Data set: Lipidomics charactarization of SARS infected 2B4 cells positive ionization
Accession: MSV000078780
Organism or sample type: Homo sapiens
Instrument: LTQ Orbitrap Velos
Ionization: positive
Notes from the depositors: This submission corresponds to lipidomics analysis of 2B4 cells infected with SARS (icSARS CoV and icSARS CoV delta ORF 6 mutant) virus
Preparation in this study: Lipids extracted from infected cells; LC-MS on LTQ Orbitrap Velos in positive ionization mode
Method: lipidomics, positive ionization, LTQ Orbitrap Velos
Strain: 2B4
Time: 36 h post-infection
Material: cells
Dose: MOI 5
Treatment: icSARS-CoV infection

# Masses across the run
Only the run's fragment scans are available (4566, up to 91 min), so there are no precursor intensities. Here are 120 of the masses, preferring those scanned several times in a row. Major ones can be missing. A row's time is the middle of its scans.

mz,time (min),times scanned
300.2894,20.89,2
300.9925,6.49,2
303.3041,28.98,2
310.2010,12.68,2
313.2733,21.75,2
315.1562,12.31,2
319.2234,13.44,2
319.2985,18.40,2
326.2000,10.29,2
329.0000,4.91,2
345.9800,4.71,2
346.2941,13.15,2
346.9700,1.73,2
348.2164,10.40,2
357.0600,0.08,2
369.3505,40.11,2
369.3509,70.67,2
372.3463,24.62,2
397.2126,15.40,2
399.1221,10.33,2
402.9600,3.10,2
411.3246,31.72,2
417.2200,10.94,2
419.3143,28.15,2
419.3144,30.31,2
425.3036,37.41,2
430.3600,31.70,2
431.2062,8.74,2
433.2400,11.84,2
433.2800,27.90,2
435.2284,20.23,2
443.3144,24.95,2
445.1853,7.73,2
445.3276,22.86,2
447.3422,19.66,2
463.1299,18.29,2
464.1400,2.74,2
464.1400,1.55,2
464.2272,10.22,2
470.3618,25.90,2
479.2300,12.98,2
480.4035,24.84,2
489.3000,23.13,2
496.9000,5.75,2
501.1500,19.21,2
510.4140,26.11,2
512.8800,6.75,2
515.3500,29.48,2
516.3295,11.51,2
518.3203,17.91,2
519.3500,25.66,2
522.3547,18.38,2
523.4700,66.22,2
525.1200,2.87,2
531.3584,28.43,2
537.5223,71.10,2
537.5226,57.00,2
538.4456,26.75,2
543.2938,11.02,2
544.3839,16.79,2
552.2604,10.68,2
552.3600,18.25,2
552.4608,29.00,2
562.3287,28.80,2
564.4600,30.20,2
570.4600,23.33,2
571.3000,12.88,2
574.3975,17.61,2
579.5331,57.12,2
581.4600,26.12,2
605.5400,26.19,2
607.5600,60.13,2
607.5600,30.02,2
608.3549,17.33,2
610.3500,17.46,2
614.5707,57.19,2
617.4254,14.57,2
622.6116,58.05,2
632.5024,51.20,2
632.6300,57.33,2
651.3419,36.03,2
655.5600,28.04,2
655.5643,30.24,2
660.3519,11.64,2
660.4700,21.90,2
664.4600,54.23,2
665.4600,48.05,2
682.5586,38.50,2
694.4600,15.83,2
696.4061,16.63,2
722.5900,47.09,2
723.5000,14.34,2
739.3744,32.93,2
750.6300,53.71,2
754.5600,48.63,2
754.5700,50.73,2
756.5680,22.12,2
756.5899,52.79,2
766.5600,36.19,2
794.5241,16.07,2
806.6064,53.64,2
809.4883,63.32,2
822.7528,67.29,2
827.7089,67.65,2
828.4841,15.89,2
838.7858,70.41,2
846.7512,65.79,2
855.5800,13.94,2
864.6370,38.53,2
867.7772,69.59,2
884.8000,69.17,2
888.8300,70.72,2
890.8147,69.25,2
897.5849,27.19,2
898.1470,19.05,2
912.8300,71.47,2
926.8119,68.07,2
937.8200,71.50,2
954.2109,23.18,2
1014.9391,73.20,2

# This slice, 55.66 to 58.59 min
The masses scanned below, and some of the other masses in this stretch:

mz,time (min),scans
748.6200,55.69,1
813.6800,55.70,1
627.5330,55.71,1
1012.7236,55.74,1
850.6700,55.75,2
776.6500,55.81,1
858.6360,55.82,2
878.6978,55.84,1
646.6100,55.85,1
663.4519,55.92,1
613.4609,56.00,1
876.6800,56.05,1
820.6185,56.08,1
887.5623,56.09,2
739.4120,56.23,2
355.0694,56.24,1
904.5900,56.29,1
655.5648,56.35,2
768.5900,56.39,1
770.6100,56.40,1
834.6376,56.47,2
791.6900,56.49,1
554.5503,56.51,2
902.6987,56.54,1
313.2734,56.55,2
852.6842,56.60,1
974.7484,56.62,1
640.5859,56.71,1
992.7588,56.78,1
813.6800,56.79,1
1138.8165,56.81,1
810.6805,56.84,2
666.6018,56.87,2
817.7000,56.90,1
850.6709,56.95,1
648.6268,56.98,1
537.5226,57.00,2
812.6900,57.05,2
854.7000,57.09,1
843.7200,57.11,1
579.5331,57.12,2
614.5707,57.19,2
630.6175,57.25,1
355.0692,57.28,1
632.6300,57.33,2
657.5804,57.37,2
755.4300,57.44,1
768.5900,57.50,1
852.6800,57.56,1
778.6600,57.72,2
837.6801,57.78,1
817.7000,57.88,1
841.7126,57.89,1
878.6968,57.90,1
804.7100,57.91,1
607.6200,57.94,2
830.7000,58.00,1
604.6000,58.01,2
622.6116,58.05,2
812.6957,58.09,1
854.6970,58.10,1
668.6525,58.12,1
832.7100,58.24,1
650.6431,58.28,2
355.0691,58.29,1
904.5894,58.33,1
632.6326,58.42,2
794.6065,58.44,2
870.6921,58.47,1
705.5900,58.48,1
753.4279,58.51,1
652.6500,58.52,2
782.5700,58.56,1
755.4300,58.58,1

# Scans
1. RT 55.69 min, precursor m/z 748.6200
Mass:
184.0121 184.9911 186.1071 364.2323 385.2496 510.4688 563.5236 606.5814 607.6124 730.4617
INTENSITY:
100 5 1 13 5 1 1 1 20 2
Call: Best ion formula, uncertain: C42H87NO7P+. A better scan would help confirm this.
Fragment ions:
385.2496: C21H38O4P+

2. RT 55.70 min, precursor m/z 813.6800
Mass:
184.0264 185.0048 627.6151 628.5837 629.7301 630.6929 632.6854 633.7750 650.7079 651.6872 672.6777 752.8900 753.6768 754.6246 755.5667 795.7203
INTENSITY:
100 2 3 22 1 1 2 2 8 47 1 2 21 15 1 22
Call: Best ion formula, uncertain: C47H94N2O6P+. A better scan would help confirm this.

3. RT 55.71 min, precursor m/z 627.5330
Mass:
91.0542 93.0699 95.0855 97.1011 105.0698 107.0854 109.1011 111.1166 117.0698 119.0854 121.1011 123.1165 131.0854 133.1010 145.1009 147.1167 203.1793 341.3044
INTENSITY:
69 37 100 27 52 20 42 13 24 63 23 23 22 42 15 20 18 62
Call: Ion C41H71O4+, likely [M+H-H2O]+ of C41H72O5; structure open.
Fragment ions:
91.0542: C7H7+
93.0699: C7H9+
95.0855: C7H11+
97.1011: C7H13+
105.0698: C8H9+
107.0854: C8H11+
109.1011: C8H13+
111.1166: C8H15+
117.0698: C9H9+
119.0854: C9H11+
121.1011: C9H13+
123.1165: C9H15+
131.0854: C10H11+
133.1010: C10H13+
145.1009: C11H13+
147.1167: C11H15+
203.1793: C15H23+
341.3044: C21H41O3+

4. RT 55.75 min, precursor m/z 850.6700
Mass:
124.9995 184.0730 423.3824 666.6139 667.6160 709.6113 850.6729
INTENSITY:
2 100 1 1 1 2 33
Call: ether phosphatidylcholine; PC O-42:5; C50H92NO7P; [M+H]+.
Fragment ions:
184.0730: C5H15NO4P+
850.6729: C50H93NO7P+ (precursor)

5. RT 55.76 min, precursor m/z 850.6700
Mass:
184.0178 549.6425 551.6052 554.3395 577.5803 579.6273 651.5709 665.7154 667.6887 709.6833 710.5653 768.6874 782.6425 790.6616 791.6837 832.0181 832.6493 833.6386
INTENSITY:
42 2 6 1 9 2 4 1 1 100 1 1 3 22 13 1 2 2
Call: Best ion formula, uncertain: C50H93NO7P+. A better scan would help confirm this.
Fragment ions:
709.6833: C49H89O2+
790.6616: C49H91O5P+•

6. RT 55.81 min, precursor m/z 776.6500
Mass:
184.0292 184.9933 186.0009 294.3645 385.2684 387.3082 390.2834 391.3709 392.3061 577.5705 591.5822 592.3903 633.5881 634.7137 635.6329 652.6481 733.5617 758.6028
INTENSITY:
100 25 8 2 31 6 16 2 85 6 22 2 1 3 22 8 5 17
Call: A weak lead: PE O-39:0, C44H90NO7P, [M+H]+. A better scan would help confirm this.
Fragment ions:
184.0292: C8H9O3P+•
577.5705: C42H73+
635.6329: C42H83O3+

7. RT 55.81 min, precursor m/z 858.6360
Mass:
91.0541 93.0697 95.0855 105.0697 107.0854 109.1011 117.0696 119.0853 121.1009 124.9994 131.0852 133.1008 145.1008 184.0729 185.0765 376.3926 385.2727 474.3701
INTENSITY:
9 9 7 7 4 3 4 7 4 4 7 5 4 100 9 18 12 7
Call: The ion is C51H89NO7P+. Class: Glycerophospholipids.
Fragment ions:
91.0541: C7H7+
93.0697: C7H9+
95.0855: C7H11+
105.0697: C8H9+
107.0854: C8H11+
117.0696: C9H9+
119.0853: C9H11+
121.1009: C9H13+
124.9994: C2H6O4P+
131.0852: C10H11+
133.1008: C10H13+
184.0729: C5H15NO4P+
376.3926: C26H50N+

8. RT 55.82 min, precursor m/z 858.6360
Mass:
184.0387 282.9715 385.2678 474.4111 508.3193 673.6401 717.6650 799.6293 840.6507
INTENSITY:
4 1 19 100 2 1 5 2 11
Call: The ion is C51H89NO7P+. Class: Glycerophospholipids. A better scan would help confirm this.
Fragment ions:
474.4111: C34H52N+

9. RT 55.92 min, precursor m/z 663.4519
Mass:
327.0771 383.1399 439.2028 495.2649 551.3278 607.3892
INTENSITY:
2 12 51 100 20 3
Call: C42H63O4P, seen as [M+H]+. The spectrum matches Tris(2,4-di-tert-butylphenyl)phosphate, CC(C)(C)c1ccc(OP(=O)(Oc2ccc(C(C)(C)C)cc2C(C)(C)C)Oc2ccc(C(C)(C)C)cc2C(C)(C)C)c(C(C)(C)C)c1 (MSI level 2).
Fragment ions:
383.1399: C22H24O4P+
439.2028: C26H32O4P+
495.2649: C30H40O4P+
551.3278: C34H48O4P+
607.3892: C38H56O4P+ (loss of C4H8)

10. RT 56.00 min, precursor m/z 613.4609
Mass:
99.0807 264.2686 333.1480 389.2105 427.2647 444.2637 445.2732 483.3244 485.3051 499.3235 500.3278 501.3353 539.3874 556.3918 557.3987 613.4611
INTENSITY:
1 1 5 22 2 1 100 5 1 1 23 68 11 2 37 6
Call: Precursor loses C4H8 to 557.3987. Formula candidates: C42H61O3+ 0.68. The first would be C42H60O3 as [M+H]+. Assuming C42H61O3+: assigned product ions: 557.3987 C38H53O3+, 539.3874 C38H51O2+, 501.3353 C34H45O3+, 483.3244 C34H43O2+, 445.2732 C30H37O3+, 389.2105 C26H29O3+, 333.1480 C22H21O3+.

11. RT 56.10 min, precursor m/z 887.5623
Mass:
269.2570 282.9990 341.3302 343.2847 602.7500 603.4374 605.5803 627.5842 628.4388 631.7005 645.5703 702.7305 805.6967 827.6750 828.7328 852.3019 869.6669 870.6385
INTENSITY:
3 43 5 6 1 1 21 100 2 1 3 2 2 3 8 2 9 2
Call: Ion C45H85NaO13P+, likely [M+Na]+ of C45H85O13P; structure open. A better scan would help confirm this.
Fragment ions:
343.2847: C20H39O4+

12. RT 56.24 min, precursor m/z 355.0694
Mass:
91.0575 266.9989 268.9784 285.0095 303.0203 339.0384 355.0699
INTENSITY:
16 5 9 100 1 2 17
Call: Reads as siloxane background ion.

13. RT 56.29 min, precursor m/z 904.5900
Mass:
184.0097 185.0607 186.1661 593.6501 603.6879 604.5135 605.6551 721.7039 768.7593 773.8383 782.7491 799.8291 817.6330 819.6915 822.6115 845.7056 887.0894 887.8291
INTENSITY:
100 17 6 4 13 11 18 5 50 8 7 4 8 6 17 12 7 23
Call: Best ion formula, uncertain: C47H87NO13P+. A better scan would help confirm this.

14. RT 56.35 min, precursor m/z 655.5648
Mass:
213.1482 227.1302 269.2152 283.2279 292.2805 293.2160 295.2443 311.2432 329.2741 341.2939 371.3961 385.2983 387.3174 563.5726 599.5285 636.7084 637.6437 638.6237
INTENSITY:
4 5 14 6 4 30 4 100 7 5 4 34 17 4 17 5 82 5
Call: The ion is C43H75O4+. A better scan would help confirm this. Some main peaks are unassigned, so the spectrum may be mixed.

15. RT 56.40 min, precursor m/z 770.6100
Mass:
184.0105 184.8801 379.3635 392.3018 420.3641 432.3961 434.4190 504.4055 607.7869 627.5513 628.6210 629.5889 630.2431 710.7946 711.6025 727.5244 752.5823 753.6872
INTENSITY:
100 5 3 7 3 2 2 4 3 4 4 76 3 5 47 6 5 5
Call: Best ion formula, uncertain: C44H85NO7P+.
Fragment ions:
504.4055: C31H54NO4+
628.6210: C39H82NO4+
629.5889: C42H77O3+
711.6025: C43H84O5P+ (loss of CHNO2)

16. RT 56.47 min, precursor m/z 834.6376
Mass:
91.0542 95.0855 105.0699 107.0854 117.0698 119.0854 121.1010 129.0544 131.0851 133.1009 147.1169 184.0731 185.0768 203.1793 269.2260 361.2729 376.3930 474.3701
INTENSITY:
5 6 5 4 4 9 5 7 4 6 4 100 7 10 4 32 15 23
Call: The ion is C49H89NO7P+. Class: Glycerophospholipids.
Fragment ions:
91.0542: C7H7+
95.0855: C7H11+
105.0699: C8H9+
107.0854: C8H11+
119.0854: C9H11+
121.1010: C9H13+
129.0544: C6H9O3+
133.1009: C10H13+
184.0731: C5H15NO4P+
203.1793: C15H23+
361.2729: C23H37O3+
376.3930: C26H50N+
474.3701: C26H53NO4P+

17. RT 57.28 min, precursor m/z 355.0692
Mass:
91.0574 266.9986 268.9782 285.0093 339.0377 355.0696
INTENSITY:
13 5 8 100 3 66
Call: Reads as siloxane background ion.

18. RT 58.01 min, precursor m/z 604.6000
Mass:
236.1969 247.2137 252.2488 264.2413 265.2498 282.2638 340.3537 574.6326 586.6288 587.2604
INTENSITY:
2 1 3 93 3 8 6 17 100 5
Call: Best ion formula, uncertain: C40H78NO2+. A better scan would help confirm this. Some main peaks are unassigned, so the spectrum may be mixed.

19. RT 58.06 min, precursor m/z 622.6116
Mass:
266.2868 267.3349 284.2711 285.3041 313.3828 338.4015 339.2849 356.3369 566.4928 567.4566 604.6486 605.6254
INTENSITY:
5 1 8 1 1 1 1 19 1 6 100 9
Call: The ion is C40H80NO3+. A better scan would help confirm this.

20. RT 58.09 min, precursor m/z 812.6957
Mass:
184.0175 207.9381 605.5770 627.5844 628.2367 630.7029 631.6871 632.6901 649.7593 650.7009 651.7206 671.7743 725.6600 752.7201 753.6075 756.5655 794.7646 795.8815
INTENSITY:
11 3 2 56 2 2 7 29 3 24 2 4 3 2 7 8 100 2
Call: Best ion formula, uncertain: C48H94NO8+. Some main peaks are unassigned, so the spectrum may be mixed.

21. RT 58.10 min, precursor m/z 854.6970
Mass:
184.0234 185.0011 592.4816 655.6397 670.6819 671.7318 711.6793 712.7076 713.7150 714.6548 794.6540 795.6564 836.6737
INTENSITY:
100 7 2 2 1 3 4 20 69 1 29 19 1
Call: Best ion formula, uncertain: C50H97NO7P+. A better scan would help confirm this.

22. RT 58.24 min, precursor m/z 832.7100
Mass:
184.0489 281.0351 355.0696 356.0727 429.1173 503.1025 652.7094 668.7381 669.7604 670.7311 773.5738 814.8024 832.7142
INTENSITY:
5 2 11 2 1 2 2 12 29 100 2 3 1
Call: Best ion formula, uncertain: C48H96NO9+. What was isolated is the M+2 isotope of that ion.

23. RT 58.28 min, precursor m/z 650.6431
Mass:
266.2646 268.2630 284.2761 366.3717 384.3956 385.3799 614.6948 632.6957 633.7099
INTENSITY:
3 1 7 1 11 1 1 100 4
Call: The ion is C42H84NO3+. A better scan would help confirm this. Some main peaks are unassigned, so the spectrum may be mixed.

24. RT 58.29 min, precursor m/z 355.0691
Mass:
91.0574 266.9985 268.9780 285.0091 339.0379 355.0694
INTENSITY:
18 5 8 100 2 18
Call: Reads as siloxane background ion.

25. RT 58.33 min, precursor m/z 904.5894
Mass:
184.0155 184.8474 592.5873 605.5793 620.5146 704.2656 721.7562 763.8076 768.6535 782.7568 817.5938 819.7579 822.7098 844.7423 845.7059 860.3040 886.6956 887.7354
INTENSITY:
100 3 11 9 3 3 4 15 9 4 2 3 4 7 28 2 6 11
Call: Best ion formula, uncertain: C47H87NO13P+.
Fragment ions:
184.0155: C7H7NO3P+

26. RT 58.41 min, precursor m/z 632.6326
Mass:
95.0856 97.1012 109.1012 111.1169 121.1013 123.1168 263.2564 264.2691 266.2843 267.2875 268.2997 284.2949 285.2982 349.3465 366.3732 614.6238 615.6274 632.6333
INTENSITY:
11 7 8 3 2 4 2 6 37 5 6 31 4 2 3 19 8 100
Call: The ion is C42H82NO2+.
Fragment ions:
95.0856: C7H11+
97.1012: C7H13+
109.1012: C8H13+
111.1169: C8H15+
121.1013: C9H13+
123.1168: C9H15+
264.2691: C18H34N+
266.2843: C18H36N+
268.2997: C18H38N+
284.2949: C18H38NO+
349.3465: C24H45O+
366.3732: C24H48NO+
614.6238: C42H80NO+ (loss of H2O)
632.6333: C42H82NO2+ (precursor)

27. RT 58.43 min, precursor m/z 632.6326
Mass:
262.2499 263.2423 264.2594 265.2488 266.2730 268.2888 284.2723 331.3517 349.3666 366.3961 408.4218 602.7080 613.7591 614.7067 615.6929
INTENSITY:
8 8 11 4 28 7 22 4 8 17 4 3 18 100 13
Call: The ion is C42H82NO2+. A better scan would help confirm this.

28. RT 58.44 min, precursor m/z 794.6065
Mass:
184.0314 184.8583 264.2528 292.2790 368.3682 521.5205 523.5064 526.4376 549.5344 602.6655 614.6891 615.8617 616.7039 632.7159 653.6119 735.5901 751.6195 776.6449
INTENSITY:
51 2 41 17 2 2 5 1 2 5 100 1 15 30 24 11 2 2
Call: The ion is C46H85NO7P+. A better scan would help confirm this. Some main peaks are unassigned, so the spectrum may be mixed.

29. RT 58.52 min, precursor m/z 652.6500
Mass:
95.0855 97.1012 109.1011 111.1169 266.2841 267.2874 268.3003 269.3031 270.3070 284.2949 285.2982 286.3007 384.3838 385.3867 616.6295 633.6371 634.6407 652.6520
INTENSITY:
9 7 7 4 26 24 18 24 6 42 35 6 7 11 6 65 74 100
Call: Best ion formula, uncertain: C42H84NO3+. What was isolated is the M+2 isotope of that ion.

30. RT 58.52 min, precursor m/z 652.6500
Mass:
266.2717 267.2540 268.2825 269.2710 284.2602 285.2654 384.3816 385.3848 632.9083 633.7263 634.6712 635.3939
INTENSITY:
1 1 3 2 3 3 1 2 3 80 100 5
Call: Best ion formula, uncertain: C42H84NO3+. What was isolated is the M+2 isotope of that ion.

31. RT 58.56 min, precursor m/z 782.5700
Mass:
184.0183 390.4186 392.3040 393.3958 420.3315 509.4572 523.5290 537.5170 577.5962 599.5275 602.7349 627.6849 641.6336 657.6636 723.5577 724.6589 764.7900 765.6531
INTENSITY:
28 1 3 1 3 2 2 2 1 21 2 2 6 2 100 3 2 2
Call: Best ion formula, uncertain: C42H82NNaO8P+. A better scan would help confirm this.

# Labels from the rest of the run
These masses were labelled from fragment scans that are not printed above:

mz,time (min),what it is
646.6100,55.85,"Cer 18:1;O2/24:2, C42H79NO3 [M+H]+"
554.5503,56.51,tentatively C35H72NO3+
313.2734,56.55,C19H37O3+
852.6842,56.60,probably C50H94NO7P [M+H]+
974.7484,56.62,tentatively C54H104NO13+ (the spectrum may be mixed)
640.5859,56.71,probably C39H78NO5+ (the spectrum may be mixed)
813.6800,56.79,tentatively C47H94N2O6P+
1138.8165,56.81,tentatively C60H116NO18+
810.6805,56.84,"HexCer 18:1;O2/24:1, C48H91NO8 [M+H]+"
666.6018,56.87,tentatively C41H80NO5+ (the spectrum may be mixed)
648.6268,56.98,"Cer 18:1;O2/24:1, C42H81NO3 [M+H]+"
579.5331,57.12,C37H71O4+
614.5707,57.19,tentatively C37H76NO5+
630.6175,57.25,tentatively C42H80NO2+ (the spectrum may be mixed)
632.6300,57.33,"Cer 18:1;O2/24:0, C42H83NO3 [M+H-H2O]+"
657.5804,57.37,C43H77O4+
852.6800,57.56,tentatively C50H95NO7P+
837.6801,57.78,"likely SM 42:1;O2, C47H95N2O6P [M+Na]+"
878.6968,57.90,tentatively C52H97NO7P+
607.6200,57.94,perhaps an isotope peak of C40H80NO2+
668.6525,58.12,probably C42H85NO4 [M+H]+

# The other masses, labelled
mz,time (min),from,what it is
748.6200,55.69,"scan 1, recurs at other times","tentatively C42H87NO7P+ (perhaps background, or a peak's tail)"
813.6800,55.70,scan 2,tentatively C47H94N2O6P+
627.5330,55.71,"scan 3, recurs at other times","probably C41H72O5 [M+H-H2O]+ (perhaps background, or a peak's tail)"
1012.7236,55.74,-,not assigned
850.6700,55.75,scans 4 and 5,"PC O-42:5, C50H92NO7P [M+H]+"
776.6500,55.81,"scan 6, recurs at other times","tentatively PE O-39:0, C44H90NO7P [M+H]+ (perhaps background, or a peak's tail)"
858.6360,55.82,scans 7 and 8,C51H89NO7P+
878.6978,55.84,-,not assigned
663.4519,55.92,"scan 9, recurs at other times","putatively Tris(2,4-di-tert-butylphenyl)phosphate, C42H63O4P [M+H]+, usually a lab contaminant (perhaps background, or a peak's tail)"
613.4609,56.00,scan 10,not assigned
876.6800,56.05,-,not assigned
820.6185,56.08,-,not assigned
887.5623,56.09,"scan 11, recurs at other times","probably C45H85O13P [M+Na]+ (perhaps background, or a peak's tail)"
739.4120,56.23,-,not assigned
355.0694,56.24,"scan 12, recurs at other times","probably a siloxane background ion (perhaps background, or a peak's tail)"
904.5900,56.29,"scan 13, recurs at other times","tentatively C47H87NO13P+ (perhaps background, or a peak's tail)"
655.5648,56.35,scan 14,probably C43H75O4+ (the spectrum may be mixed)
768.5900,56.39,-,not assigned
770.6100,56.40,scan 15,tentatively C44H85NO7P+
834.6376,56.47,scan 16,C49H89NO7P+
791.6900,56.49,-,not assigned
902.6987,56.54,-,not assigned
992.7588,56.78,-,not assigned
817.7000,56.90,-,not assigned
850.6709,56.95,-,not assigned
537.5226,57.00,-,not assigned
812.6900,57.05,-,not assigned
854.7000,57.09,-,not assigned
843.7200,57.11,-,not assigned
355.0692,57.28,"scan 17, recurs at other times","probably a siloxane background ion (perhaps background, or a peak's tail)"
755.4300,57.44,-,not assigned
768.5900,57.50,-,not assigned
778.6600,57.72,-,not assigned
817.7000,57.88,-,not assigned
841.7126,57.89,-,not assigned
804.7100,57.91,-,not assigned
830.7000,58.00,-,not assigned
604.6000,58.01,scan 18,tentatively C40H78NO2+ (the spectrum may be mixed)
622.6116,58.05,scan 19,probably C40H80NO3+
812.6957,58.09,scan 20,tentatively C48H94NO8+ (the spectrum may be mixed)
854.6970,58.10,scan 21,tentatively C50H97NO7P+
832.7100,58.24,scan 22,perhaps an isotope peak of C48H96NO9+
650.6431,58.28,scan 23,probably C42H84NO3+ (the spectrum may be mixed)
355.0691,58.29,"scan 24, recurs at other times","probably a siloxane background ion (perhaps background, or a peak's tail)"
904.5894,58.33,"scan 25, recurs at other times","tentatively C47H87NO13P+ (perhaps background, or a peak's tail)"
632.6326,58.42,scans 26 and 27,C42H82NO2+
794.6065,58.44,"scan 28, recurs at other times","probably C46H85NO7P+ (the spectrum may be mixed) (perhaps background, or a peak's tail)"
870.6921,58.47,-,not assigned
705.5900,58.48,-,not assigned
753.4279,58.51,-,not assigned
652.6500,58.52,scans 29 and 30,perhaps an isotope peak of C42H84NO3+
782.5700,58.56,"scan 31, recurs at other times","tentatively C42H82NNaO8P+ (perhaps background, or a peak's tail)"
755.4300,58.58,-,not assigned